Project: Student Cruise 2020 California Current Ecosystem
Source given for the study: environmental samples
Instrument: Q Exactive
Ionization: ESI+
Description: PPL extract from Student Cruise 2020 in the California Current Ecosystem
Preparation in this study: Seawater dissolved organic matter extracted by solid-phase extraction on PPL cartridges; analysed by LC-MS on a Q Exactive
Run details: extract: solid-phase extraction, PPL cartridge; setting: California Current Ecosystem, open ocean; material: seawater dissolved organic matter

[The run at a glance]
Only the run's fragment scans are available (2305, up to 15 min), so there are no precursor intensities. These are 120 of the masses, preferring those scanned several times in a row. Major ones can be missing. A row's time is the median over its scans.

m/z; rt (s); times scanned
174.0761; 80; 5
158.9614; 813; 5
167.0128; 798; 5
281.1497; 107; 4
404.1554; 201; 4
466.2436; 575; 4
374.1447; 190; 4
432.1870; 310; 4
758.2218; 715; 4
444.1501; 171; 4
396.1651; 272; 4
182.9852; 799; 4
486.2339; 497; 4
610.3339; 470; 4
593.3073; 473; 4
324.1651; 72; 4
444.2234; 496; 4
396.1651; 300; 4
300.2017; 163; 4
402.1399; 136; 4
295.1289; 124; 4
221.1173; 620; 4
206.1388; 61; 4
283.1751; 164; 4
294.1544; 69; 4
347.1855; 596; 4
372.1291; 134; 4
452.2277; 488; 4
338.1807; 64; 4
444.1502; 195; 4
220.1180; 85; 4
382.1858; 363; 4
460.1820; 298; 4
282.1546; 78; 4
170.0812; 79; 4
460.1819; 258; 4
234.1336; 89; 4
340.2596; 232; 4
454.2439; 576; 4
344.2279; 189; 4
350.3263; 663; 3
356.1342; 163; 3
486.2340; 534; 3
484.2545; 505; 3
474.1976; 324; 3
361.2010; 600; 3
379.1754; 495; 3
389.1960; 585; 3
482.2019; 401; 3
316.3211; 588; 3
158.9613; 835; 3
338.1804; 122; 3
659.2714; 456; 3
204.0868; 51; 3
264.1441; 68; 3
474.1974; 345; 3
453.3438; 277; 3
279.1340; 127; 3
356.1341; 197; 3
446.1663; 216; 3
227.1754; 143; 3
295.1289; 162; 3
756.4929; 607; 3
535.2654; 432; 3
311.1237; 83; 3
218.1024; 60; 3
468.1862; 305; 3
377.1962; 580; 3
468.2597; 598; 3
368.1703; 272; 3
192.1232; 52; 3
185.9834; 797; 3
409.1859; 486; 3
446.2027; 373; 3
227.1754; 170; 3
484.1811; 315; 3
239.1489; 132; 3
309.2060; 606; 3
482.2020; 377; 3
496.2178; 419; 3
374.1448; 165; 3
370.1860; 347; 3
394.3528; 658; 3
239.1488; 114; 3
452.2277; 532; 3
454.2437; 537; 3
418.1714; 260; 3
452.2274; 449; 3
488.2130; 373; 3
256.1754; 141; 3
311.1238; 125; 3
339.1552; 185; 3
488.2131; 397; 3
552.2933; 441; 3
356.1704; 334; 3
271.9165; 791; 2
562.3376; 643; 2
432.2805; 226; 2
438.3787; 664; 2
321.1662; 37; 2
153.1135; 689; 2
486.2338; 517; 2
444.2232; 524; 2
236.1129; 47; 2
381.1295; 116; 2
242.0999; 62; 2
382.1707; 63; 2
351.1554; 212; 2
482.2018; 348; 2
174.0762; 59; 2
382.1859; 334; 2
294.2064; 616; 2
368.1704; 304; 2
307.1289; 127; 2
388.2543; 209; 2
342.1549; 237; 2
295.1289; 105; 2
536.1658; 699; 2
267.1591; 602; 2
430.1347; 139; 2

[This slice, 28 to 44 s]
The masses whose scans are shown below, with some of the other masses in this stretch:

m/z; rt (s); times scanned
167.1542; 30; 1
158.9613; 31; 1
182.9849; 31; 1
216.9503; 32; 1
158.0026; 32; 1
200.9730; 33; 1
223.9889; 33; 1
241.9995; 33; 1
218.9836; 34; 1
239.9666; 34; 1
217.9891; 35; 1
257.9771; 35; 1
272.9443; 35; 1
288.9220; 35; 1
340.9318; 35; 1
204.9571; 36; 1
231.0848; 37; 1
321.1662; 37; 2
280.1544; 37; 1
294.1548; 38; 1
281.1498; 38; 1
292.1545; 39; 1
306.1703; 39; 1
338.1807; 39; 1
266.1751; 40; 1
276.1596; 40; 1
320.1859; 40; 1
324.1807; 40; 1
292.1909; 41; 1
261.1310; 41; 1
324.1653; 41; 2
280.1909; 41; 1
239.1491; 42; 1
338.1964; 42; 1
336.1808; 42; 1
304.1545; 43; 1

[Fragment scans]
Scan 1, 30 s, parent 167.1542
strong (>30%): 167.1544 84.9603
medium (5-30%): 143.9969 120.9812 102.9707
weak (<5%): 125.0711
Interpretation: Tentative composition C10H19N2+. The call may need more than this one scan. Some main peaks are unassigned, so the spectrum may be mixed.

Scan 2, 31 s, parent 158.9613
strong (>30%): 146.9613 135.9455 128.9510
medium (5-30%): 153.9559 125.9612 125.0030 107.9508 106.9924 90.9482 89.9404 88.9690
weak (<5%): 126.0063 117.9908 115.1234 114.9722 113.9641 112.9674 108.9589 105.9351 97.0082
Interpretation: Likely salt cluster ion. Confidence 0.80.

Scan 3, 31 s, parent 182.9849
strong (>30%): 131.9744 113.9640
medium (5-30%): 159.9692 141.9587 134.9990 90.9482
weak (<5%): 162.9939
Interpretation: Likely inorganic or metal-containing ion. Confidence 0.80.

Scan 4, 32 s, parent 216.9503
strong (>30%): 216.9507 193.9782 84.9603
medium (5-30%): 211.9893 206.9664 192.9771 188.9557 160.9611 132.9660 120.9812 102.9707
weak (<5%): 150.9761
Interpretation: Likely inorganic or metal-containing ion. Confidence 0.80.

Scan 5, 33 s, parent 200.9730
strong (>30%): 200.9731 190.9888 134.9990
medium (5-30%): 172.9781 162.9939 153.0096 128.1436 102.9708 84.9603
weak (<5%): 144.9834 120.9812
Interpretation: Probably not a sample metabolite as such: calcium adduct ion, CaC8H3NO3+. Confidence 0.93.

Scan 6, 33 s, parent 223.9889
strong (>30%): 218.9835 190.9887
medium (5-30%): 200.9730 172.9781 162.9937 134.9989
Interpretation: Likely metal adduct ion. Confidence 0.58.

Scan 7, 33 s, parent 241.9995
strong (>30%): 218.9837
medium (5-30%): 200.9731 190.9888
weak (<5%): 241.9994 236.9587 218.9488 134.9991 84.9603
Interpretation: Likely inorganic or metal-containing ion. Confidence 0.80.

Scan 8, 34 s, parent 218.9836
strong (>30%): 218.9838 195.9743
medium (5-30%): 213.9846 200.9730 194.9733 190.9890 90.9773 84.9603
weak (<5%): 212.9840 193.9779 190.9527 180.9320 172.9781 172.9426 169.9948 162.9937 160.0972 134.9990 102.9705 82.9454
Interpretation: Likely inorganic or metal-containing ion. Confidence 0.80.

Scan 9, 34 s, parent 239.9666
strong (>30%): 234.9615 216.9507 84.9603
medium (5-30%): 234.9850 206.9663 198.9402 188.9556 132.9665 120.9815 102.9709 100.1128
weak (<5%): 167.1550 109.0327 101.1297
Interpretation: Likely inorganic or metal-containing ion. Confidence 0.80.

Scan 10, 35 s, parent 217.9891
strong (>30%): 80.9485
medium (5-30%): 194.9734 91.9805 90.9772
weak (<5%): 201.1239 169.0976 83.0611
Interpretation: Likely inorganic or metal-containing ion. Confidence 0.80.

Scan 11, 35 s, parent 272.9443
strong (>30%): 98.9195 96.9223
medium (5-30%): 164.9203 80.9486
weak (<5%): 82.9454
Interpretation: Likely inorganic or metal-containing ion. Confidence 0.80.

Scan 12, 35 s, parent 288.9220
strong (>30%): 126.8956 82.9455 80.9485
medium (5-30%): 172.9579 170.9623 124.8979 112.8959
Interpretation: Likely inorganic or metal-containing ion. Confidence 0.80.

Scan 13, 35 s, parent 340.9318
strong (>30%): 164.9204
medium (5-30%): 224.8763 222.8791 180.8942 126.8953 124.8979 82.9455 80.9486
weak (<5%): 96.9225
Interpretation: Likely inorganic or metal-containing ion. Confidence 0.80.

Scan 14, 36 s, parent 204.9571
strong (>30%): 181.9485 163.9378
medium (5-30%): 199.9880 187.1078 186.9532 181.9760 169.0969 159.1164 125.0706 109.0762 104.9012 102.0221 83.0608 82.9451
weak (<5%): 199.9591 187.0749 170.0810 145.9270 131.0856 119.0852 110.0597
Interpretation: No formula scored well. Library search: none.

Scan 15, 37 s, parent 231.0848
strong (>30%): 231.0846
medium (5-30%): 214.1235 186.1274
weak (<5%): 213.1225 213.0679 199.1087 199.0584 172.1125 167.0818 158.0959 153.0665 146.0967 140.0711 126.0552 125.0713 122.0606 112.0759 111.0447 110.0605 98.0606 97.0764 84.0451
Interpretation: Tentative composition C8H16NaO6+. A better scan would help confirm this.

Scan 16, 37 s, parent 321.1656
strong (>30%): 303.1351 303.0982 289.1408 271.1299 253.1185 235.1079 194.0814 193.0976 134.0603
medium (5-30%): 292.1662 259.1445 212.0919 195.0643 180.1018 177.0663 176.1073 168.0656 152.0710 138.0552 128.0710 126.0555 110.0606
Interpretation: Likely formula C13H24N2O7 ([M+H]+, ion C13H25N2O7+). A better scan would help confirm this. Confidence 0.85.
Assigned peaks: 110.0606 C6H8NO+; 126.0555 C6H8NO2+ (C7H17NO5 lost); 128.0710 C6H10NO2+ (C7H15NO5 lost); 134.0603 C8H8NO+; 138.0552 C7H8NO2+; 152.0710 C8H10NO2+; 168.0656 C8H10NO3+; 176.1073 C11H14NO+; 180.1018 C10H14NO2+; 193.0976 C10H13N2O2+; 194.0814 C10H12NO3+; 212.0919 C10H14NO4+; 235.1079 C12H15N2O3+; 253.1185 C12H17N2O4+; 271.1299 C12H19N2O5+; 289.1408 C12H21N2O6+ (CH4O lost)

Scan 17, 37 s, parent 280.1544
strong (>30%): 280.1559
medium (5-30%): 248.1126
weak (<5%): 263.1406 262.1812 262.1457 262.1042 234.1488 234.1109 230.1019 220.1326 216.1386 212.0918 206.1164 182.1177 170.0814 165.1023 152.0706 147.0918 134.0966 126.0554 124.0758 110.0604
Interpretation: Mass differences fit H2O to 262.1457, CH2O2 to 234.1488, C5H8 to 212.0918, C6H10O4 to 134.0966. Small ions: 147.0918 C9H11N2+, 134.0966 C9H12N+, 126.0554 C6H8NO2+, 124.0758 C7H10NO+, 110.0604 C6H8NO+. No formula scored well. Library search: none.

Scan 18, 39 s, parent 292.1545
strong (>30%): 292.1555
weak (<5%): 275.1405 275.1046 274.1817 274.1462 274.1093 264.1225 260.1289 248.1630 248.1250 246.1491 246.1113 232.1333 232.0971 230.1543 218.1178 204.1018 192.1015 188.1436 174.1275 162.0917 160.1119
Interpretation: Tentative composition C16H22NO4+. A better scan would help confirm this. Confidence 0.82.
Assigned peaks: 160.1119 C11H14N+ (C5H8O4 lost); 162.0917 C10H12NO+ (C6H10O3 lost); 174.1275 C12H16N+ (C4H6O4 lost); 188.1436 C13H18N+ (C3H4O4 lost); 204.1018 C12H14NO2+ (C4H8O2 lost); 218.1178 C13H16NO2+ (C3H6O2 lost); 230.1543 C15H20NO+ (CH2O3 lost); 232.0971 C13H14NO3+ (C3H8O lost); 232.1333 C14H18NO2+ (C2H4O2 lost); 246.1491 C15H20NO2+ (CH2O2 lost); 260.1289 C15H18NO3+ (CH4O lost); 292.1555 C16H22NO4+ precursor

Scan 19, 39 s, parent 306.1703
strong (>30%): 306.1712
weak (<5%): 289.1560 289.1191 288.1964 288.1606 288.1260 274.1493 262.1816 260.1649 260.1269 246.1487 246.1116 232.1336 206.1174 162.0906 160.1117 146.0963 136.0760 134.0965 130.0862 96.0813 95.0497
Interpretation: Composition C17H24NO4+; not identified further. A better scan would help confirm this.

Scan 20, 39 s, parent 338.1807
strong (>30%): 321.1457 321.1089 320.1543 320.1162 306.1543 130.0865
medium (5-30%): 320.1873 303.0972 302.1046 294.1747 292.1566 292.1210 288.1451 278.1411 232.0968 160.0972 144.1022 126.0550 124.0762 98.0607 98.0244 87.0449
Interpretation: Tentative composition C14H28NO8+. A better scan would help confirm this.

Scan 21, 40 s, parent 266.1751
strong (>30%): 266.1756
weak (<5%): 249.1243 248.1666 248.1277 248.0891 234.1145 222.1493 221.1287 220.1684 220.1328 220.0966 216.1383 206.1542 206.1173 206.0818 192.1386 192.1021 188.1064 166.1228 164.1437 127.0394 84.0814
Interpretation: Tentative composition C15H24NO3+.

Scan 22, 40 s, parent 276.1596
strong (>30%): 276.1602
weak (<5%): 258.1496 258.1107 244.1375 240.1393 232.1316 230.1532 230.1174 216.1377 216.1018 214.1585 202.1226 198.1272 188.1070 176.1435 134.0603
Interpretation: Composition C16H22NO3+; not identified further. A better scan would help confirm this.

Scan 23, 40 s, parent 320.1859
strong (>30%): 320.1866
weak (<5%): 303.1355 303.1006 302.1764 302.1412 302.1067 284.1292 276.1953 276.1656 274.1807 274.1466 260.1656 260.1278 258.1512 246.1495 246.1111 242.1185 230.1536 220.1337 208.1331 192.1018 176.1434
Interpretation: Likely formula C18H25NO4 ([M+H]+, ion C18H26NO4+).

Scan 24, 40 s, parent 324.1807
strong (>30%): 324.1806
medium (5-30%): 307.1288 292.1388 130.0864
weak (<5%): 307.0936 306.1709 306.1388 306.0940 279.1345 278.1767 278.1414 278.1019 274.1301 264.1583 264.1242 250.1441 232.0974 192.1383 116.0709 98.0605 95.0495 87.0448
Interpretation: Tentative composition C17H26NO5+. Another ion of the same compound would help confirm this.

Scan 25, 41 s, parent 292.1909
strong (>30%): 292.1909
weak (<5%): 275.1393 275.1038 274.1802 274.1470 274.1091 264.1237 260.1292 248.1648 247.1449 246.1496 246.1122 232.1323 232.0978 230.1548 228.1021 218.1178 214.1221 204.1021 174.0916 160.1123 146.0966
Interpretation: Tentative composition C17H26NO3+. The call may need more than this one scan.

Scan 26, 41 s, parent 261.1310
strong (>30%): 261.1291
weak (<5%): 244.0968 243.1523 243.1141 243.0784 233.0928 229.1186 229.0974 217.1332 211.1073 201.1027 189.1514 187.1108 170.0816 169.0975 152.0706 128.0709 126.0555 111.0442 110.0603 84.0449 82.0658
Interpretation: Small ions: 169.0975 C8H13N2O2+, 128.0709 C6H10NO2+, 126.0555 C6H8NO2+, 110.0603 C6H8NO+, 84.0449 C4H6NO+, 82.0658 C5H8N+. No formula scored well. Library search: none.

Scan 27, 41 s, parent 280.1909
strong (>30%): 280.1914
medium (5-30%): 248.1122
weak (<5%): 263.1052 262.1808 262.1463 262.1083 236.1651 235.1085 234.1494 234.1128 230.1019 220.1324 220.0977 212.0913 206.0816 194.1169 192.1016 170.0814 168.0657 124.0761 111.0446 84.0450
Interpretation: Tentative composition C16H26NO3+. A better scan would help confirm this.

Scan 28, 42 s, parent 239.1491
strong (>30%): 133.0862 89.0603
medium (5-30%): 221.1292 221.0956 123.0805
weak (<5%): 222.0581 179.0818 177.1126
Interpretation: Likely pentaethylene glycol, OCCOCCOCCOCCOCCO (C10H22O6, [M+H]+). Confidence 0.81. Class: Organooxygen compounds.
Assigned peaks: 89.0603 C4H9O2+ from *CCOCCO; 123.0805 C8H11O+; 133.0862 C6H13O3+ from *CCOCCOCCO
Possible structures for C10H22O6 [M+H]+ (probability): pentaethylene glycol, OCCOCCOCCOCCOCCO: 81%; not listed: 19%

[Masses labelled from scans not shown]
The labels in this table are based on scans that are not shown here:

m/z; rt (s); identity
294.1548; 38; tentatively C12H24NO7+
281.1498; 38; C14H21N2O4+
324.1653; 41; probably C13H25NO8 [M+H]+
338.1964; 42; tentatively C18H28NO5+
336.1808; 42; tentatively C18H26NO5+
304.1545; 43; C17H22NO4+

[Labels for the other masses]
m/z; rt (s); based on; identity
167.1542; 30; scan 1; tentatively C10H19N2+ (the spectrum may be mixed)
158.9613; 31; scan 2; probably a salt cluster ion
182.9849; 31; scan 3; probably an inorganic or metal-containing ion
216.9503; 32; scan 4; probably an inorganic or metal-containing ion
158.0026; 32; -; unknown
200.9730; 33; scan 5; probably a calcium adduct ion
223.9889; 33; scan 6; probably a metal adduct ion
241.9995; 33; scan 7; probably an inorganic or metal-containing ion
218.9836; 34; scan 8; probably an inorganic or metal-containing ion
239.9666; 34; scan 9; probably an inorganic or metal-containing ion
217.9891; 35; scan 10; probably an inorganic or metal-containing ion
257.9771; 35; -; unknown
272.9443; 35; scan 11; probably an inorganic or metal-containing ion
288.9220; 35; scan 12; probably an inorganic or metal-containing ion
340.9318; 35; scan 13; probably an inorganic or metal-containing ion
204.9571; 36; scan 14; unknown
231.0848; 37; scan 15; tentatively C8H16NaO6+
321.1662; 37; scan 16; probably C13H24N2O7 [M+H]+
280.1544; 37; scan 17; unknown
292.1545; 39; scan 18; tentatively C16H22NO4+
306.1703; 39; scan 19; probably C17H24NO4+
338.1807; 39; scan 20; tentatively C14H28NO8+
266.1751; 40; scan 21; tentatively C15H24NO3+
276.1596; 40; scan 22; probably C16H22NO3+
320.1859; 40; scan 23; probably C18H25NO4 [M+H]+
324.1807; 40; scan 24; tentatively C17H26NO5+
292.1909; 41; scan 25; tentatively C17H26NO3+
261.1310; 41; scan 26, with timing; probably [M+Na]+ of the molecule that gives 239.1491 (likely pentaethylene glycol), usually a lab contaminant
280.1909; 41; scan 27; tentatively C16H26NO3+
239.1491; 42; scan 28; likely pentaethylene glycol, C10H22O6 [M+H]+, usually a lab contaminant

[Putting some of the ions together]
- At 42 s, 2 masses probably come from one molecule, likely pentaethylene glycol (C10H22O6), usually a lab contaminant: 239.1491 [M+H]+ and 261.1310 [M+Na]+.